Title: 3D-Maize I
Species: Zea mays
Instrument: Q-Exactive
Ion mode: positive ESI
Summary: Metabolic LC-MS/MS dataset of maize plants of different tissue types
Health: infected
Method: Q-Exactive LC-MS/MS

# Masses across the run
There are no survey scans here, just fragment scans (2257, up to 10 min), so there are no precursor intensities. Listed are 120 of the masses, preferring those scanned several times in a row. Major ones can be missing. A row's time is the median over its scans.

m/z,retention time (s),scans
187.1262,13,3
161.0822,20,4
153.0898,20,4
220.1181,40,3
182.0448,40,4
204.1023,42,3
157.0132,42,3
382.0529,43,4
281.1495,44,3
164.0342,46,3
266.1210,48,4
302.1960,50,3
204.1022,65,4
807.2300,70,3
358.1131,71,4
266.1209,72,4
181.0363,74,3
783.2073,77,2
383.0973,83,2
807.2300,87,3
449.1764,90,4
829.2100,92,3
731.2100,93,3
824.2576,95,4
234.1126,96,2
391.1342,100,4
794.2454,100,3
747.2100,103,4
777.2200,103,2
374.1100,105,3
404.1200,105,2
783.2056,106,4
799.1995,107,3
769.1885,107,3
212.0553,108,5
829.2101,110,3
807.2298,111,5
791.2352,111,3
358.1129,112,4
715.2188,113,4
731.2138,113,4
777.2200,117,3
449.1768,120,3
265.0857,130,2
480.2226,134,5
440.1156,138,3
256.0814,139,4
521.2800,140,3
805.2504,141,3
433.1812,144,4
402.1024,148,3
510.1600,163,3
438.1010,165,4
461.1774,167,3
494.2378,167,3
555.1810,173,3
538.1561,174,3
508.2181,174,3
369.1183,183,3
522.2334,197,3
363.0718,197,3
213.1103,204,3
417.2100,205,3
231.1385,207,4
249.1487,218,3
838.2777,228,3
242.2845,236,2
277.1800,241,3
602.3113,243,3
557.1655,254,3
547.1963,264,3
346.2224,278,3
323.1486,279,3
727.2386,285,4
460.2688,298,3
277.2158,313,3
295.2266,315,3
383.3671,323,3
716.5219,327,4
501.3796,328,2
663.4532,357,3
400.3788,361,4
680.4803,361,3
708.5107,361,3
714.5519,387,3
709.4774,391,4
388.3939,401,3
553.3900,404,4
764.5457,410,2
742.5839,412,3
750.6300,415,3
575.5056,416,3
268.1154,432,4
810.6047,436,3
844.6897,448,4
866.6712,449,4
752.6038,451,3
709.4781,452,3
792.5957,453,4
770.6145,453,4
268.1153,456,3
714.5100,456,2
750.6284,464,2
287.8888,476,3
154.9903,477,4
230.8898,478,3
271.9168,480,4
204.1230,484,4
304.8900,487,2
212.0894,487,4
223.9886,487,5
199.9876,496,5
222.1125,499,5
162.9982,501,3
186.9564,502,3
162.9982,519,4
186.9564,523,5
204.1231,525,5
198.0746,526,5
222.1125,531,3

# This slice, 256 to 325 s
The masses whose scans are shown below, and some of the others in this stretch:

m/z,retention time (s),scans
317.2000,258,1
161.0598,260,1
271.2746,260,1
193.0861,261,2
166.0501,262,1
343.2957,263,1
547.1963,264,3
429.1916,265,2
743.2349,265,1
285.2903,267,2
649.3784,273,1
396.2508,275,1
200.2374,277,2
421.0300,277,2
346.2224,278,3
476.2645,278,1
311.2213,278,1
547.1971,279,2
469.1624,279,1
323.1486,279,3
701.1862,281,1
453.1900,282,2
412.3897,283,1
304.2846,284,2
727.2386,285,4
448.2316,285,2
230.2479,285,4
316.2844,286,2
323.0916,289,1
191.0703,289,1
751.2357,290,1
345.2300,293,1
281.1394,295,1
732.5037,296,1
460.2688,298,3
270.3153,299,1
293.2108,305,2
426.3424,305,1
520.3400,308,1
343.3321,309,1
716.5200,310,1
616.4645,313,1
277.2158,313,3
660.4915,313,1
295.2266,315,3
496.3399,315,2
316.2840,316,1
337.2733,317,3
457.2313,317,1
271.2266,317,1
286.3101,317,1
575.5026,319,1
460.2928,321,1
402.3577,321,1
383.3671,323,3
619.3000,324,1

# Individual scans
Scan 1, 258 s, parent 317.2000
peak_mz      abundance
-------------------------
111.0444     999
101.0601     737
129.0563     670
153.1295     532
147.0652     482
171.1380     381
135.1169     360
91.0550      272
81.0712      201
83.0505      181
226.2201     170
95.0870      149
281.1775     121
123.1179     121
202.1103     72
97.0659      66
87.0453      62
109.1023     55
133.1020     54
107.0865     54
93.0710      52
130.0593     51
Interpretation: Small ions: 135.1169 C10H15+, 133.1020 C10H13+, 111.0444 C6H7O2+, 101.0601 C5H9O2+, 91.0550 C7H7+. No confident formula. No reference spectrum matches.

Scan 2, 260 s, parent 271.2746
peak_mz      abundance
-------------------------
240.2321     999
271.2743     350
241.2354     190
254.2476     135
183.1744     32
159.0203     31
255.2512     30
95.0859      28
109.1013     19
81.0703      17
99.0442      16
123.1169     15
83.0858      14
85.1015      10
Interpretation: Tentatively N-[3-(methylamino)propyl]dodecanamide, CCCCCCCCCCCC(=O)NCCCNC or a related isomer (C16H34N2O, [M+H]+).
Fragment ions: m/z 240.2321 C15H30NO+ loss of CH5N; m/z 254.2476 C16H32NO+ loss of NH3; m/z 271.2743 C16H35N2O+ precursor

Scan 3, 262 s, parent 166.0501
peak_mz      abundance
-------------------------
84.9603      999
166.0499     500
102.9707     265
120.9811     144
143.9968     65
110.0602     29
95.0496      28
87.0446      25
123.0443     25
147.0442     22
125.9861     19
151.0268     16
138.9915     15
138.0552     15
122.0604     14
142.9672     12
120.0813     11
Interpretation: Reads as calcium adduct ion (CaC2H12N3O3+).

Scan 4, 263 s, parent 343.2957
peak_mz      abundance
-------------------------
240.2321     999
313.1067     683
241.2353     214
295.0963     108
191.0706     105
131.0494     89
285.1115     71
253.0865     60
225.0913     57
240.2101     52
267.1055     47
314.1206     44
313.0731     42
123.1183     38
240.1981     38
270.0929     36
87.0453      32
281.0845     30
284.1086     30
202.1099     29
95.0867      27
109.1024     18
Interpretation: Ion formula C19H39N2O3+; adduct and structure open. Some main peaks are unassigned, so the spectrum may be mixed.

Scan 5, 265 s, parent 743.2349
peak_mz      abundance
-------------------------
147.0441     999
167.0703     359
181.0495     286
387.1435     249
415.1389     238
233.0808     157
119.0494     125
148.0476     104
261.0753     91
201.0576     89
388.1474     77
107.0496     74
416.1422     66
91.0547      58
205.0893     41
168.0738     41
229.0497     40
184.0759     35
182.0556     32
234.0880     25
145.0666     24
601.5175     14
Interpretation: Small ions: 107.0496 C7H7O+, 91.0547 C7H7+. No confident formula. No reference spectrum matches.

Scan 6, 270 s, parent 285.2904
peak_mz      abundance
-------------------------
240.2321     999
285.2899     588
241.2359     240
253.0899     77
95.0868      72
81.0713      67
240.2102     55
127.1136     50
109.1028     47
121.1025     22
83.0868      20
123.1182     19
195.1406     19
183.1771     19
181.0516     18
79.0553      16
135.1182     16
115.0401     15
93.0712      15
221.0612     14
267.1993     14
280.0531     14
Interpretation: Best ion formula, uncertain: C17H37N2O+. This spectrum alone may not be enough to confirm it.
Candidates for C17H36N2O [M+H]+, with the chance of each: N-[3-(Dimethylamino)propyl]dodecanamide, CCCCCCCCCCCC(=O)NCCCN(C)C: 0.36; none of these: 0.64
Fragment ions: m/z 240.2321 C15H30NO+ loss of C2H7N; m/z 285.2899 C17H37N2O+ precursor

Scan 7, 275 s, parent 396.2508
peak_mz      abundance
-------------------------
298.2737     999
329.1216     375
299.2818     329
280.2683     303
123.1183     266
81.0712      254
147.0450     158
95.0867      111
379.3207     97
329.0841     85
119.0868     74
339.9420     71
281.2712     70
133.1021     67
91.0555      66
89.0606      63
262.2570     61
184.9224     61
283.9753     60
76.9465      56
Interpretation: Likely formula C18H38NO6P ([M+H]+, ion C18H39NO6P+).
Candidates for C18H38NO6P [M+H]+, with the chance of each: CCCCCCCCCCCCCC=CC(O)C(N)C(O)OP(=O)(O)O: 0.16; CCCCCCCCCCCCCCC(=O)NCC(O)COP(=O)(O)O: 0.12; CC(C)CCCCCCCCCCCC(=O)NCC(O)COP(=O)(O)O: 0.05; none of these: 0.67
Fragment ions: m/z 89.0606 C4H9O2+; m/z 95.0867 C7H11+; m/z 133.1021 C10H13+; m/z 147.0450 C9H7O2+; m/z 298.2737 C18H36NO2+ loss of H3PO4

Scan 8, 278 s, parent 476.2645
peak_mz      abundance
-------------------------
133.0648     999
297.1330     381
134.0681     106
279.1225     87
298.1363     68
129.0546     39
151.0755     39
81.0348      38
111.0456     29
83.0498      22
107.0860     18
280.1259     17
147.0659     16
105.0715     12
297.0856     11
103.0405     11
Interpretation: Best ion formula, uncertain: C26H38NO7+.
Fragment ions: m/z 133.0648 C9H9O+; m/z 279.1225 C15H19O5+ loss of C11H19NO2; m/z 297.1330 C15H21O6+ loss of C11H17NO

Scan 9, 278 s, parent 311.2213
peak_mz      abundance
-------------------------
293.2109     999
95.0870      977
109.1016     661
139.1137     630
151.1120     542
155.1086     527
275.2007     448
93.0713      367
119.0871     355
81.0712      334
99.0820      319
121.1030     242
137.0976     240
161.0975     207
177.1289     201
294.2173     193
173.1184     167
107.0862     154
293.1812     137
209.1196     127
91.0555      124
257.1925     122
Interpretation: Ion formula C18H31O4+; adduct and structure open. This scan alone may not settle the call.

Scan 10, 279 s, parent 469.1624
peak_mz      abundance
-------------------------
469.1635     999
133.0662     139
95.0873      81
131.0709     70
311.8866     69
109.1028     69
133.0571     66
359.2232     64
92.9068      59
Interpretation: Ion formula C24H30KO7+; adduct and structure open. This ion alone may not settle the call.

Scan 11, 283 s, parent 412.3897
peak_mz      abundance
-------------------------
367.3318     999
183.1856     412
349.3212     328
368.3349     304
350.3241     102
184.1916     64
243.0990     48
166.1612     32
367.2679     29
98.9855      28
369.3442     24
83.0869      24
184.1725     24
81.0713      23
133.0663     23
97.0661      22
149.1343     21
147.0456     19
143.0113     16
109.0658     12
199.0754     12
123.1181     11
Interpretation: Losses from the precursor: C2H7N to 367.3318. Formula candidates: C24H50N3O2+, score 0.35. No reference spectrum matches.

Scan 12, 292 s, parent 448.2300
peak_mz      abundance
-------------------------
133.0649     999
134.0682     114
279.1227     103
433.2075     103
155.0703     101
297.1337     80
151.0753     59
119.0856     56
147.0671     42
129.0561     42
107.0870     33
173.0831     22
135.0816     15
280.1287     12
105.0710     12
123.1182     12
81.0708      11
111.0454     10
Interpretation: Small ions: 155.0703 C8H11O3+, 119.0856 C9H11+. No confident formula. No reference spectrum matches.

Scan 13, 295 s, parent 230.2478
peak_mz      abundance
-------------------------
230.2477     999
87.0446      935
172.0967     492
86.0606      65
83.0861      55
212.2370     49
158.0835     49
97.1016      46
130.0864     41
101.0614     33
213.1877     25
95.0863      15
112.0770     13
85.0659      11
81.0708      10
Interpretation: Best ion formula, uncertain: C14H32NO+. This spectrum alone may not be enough to confirm it. Some main peaks are unassigned, so the spectrum may be mixed.

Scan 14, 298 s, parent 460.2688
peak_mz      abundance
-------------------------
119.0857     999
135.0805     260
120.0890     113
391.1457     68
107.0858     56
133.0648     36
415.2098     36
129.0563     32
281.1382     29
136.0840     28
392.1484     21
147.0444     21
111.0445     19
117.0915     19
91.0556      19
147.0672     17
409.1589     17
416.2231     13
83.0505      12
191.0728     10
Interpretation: Likely formula C26H34O6 ([M+NH4]+, ion C26H38NO6+). This scan alone may not settle the call.
Fragment ions: m/z 107.0858 C8H11+; m/z 119.0857 C9H11+; m/z 135.0805 C9H11O+

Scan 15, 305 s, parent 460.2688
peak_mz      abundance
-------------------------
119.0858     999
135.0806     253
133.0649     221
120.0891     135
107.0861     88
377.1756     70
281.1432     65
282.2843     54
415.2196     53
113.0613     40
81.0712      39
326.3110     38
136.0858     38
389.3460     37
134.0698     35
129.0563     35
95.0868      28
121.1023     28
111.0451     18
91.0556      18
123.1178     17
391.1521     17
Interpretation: Likely formula C26H34O6 ([M+NH4]+, ion C26H38NO6+). This scan alone may not settle the call.
Fragment ions: m/z 107.0861 C8H11+; m/z 119.0858 C9H11+; m/z 133.0649 C9H9O+; m/z 135.0806 C9H11O+

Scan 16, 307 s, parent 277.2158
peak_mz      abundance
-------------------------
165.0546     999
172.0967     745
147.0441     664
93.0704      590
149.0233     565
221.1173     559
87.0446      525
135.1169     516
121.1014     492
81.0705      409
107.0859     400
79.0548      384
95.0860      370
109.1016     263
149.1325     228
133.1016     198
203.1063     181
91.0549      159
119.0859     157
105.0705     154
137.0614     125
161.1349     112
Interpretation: Small ions: 149.1325 C11H17+, 135.1169 C10H15+, 133.1016 C10H13+, 121.1014 C9H13+, 119.0859 C9H11+, 109.1016 C8H13+, 107.0859 C8H11+, 105.0705 C8H9+, 95.0860 C7H11+, 93.0704 C7H9+, 91.0549 C7H7+, 87.0446 C4H7O2+, 81.0705 C6H9+, 79.0548 C6H7+. No confident formula. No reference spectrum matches.

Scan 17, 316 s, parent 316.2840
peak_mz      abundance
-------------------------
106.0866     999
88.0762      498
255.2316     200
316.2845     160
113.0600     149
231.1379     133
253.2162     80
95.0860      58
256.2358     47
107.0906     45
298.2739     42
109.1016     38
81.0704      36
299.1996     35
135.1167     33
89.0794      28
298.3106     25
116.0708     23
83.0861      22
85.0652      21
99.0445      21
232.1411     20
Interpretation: [M+H]+ of C18H37NO3; probably N,N-bis(2-hydroxyethyl)tetradecanamide, CCCCCCCCCCCCCC(=O)N(CCO)CCO or a near isomer. Likely class: Fatty Acyls.
Fragment ions: m/z 88.0762 C4H10NO+; m/z 95.0860 C7H11+; m/z 106.0866 C4H12NO2+; m/z 113.0600 C6H9O2+; m/z 253.2162 C16H29O2+; m/z 255.2316 C16H31O2+ loss of C2H7NO; m/z 298.2739 C18H36NO2+ loss of H2O; m/z 316.2845 C18H38NO3+ precursor

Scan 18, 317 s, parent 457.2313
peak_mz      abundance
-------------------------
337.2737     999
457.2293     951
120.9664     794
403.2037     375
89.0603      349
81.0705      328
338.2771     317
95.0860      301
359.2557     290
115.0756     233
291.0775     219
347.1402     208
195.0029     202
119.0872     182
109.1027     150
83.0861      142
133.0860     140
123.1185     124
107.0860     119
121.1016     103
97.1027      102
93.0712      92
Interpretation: Losses from the precursor: H3PO4 to 359.2557. Small ions: 133.0860 C6H13O3+, 121.1016 C9H13+, 115.0756 C6H11O2+, 107.0860 C8H11+, 95.0860 C7H11+, 89.0603 C4H9O2+, 83.0861 C6H11+, 81.0705 C6H9+. No confident formula. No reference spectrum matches.

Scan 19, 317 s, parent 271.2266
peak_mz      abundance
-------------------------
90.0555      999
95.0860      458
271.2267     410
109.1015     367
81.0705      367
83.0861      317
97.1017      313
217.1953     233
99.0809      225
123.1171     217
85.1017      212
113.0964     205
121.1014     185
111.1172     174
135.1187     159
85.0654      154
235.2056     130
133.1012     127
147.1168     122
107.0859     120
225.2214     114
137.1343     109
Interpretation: Likely formula C16H30O3 ([M+H]+, ion C16H31O3+).
Fragment ions: m/z 81.0705 C6H9+ loss of C10H22O3; m/z 83.0861 C6H11+ loss of C10H20O3; m/z 85.0654 C5H9O+ loss of C11H22O2; m/z 85.1017 C6H13+ loss of C10H18O3; m/z 95.0860 C7H11+ loss of C9H20O3; m/z 97.1017 C7H13+ loss of C9H18O3; m/z 99.0809 C6H11O+ loss of C10H20O2; m/z 107.0859 C8H11+; m/z 109.1015 C8H13+ loss of C8H18O3; m/z 111.1172 C8H15+ loss of C8H16O3; m/z 113.0964 C7H13O+ loss of C9H18O2; m/z 121.1014 C9H13+; m/z 123.1171 C9H15+ loss of C7H16O3; m/z 133.1012 C10H13+; m/z 147.1168 C11H15+; m/z 217.1953 C16H25+ loss of 3 H2O; m/z 225.2214 C15H29O+ loss of CH2O2; m/z 235.2056 C16H27O+ loss of 2 H2O; m/z 271.2267 C16H31O3+ precursor

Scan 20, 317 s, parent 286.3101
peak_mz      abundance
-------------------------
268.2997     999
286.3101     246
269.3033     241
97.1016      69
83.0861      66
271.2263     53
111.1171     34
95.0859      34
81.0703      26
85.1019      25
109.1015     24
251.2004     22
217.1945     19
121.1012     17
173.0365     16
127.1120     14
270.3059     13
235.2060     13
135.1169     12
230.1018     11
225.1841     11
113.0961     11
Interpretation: Tentatively 1-aminooctadecan-4-ol, CCCCCCCCCCCCCCC(O)CCCN or a related isomer (C18H39NO, [M+H]+).
Fragment ions: m/z 83.0861 C6H11+; m/z 97.1016 C7H13+; m/z 268.2997 C18H38N+ loss of H2O; m/z 286.3101 C18H40NO+ precursor

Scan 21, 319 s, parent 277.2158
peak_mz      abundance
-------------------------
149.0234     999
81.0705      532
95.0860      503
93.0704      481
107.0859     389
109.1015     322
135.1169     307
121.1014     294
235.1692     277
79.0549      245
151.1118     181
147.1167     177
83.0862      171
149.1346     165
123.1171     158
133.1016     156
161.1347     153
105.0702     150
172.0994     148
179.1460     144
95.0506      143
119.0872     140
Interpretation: Losses from the precursor: C3H6 to 235.1692. Small ions: 151.1118 C10H15O+, 147.1167 C11H15+, 135.1169 C10H15+, 133.1016 C10H13+, 123.1171 C9H15+, 121.1014 C9H13+, 109.1015 C8H13+, 107.0859 C8H11+, 105.0702 C8H9+, 95.0860 C7H11+, 93.0704 C7H9+, 83.0862 C6H11+, 81.0705 C6H9+, 79.0549 C6H7+. No confident formula. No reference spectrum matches.

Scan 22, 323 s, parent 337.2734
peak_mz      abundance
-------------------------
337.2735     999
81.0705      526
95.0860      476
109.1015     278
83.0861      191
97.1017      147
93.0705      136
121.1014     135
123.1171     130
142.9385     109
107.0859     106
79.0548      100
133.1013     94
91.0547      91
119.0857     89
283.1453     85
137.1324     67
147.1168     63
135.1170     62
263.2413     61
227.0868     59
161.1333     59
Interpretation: A weak lead: MG 18:2, C21H38O4, [M+H-H2O]+.
Fragment ions: m/z 79.0548 C6H7+; m/z 81.0705 C6H9+; m/z 83.0861 C6H11+; m/z 91.0547 C7H7+; m/z 93.0705 C7H9+; m/z 95.0860 C7H11+; m/z 97.1017 C7H13+; m/z 107.0859 C8H11+; m/z 109.1015 C8H13+; m/z 119.0857 C9H11+; m/z 121.1014 C9H13+; m/z 123.1171 C9H15+; m/z 133.1013 C10H13+; m/z 135.1170 C10H15+; m/z 137.1324 C10H17+; m/z 147.1168 C11H15+ loss of C10H22O3; m/z 161.1333 C12H17+ loss of C9H20O3; m/z 337.2735 C21H37O3+ precursor

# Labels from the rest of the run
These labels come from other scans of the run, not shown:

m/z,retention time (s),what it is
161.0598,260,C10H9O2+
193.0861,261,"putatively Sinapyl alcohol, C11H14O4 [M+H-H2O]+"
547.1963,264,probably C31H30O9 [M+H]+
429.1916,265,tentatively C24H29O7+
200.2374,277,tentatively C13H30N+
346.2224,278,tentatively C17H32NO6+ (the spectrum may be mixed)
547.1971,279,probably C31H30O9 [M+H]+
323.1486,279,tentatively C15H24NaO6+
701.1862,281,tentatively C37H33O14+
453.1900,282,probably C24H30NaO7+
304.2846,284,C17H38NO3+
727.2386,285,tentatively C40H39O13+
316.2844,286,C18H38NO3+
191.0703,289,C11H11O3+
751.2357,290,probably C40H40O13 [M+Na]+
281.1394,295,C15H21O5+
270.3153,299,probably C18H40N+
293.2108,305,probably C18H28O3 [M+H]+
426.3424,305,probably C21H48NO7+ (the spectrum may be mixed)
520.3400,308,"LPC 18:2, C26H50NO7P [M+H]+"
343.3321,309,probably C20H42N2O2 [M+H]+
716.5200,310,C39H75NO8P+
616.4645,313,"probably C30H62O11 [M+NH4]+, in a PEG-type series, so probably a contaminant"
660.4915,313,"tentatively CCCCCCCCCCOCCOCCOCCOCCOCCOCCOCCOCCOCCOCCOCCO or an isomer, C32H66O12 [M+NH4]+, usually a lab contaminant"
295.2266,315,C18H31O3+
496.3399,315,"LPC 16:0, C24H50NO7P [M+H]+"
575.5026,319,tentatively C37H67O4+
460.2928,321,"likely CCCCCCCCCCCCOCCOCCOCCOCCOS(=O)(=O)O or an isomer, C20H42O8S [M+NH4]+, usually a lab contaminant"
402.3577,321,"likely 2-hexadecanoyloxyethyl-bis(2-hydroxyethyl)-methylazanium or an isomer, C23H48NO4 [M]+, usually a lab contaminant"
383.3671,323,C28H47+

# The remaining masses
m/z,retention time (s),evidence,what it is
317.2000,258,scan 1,unknown
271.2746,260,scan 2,"tentatively N-[3-(methylamino)propyl]dodecanamide or an isomer, C16H34N2O [M+H]+, usually a lab contaminant"
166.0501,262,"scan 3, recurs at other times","probably a calcium adduct ion (perhaps background, or a peak's tail)"
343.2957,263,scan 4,probably C19H39N2O3+ (the spectrum may be mixed)
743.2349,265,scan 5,unknown
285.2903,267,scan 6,tentatively C17H37N2O+
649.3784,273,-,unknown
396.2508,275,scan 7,probably C18H38NO6P [M+H]+
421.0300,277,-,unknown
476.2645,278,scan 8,tentatively C26H38NO7+
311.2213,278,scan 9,probably C18H31O4+
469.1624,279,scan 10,probably C24H30KO7+
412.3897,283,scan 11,unknown
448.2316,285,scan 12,unknown
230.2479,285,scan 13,tentatively C14H32NO+ (the spectrum may be mixed)
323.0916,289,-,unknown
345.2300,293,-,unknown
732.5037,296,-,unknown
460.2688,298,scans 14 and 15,probably C26H34O6 [M+NH4]+
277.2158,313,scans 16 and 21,unknown
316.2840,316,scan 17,"likely N,N-bis(2-hydroxyethyl)tetradecanamide or an isomer, C18H37NO3 [M+H]+, usually a lab contaminant"
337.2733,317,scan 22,"tentatively MG 18:2, C21H38O4 [M+H-H2O]+"
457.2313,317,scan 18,unknown
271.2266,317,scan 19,probably C16H30O3 [M+H]+
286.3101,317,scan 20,"tentatively 1-aminooctadecan-4-ol or an isomer, C18H39NO [M+H]+"
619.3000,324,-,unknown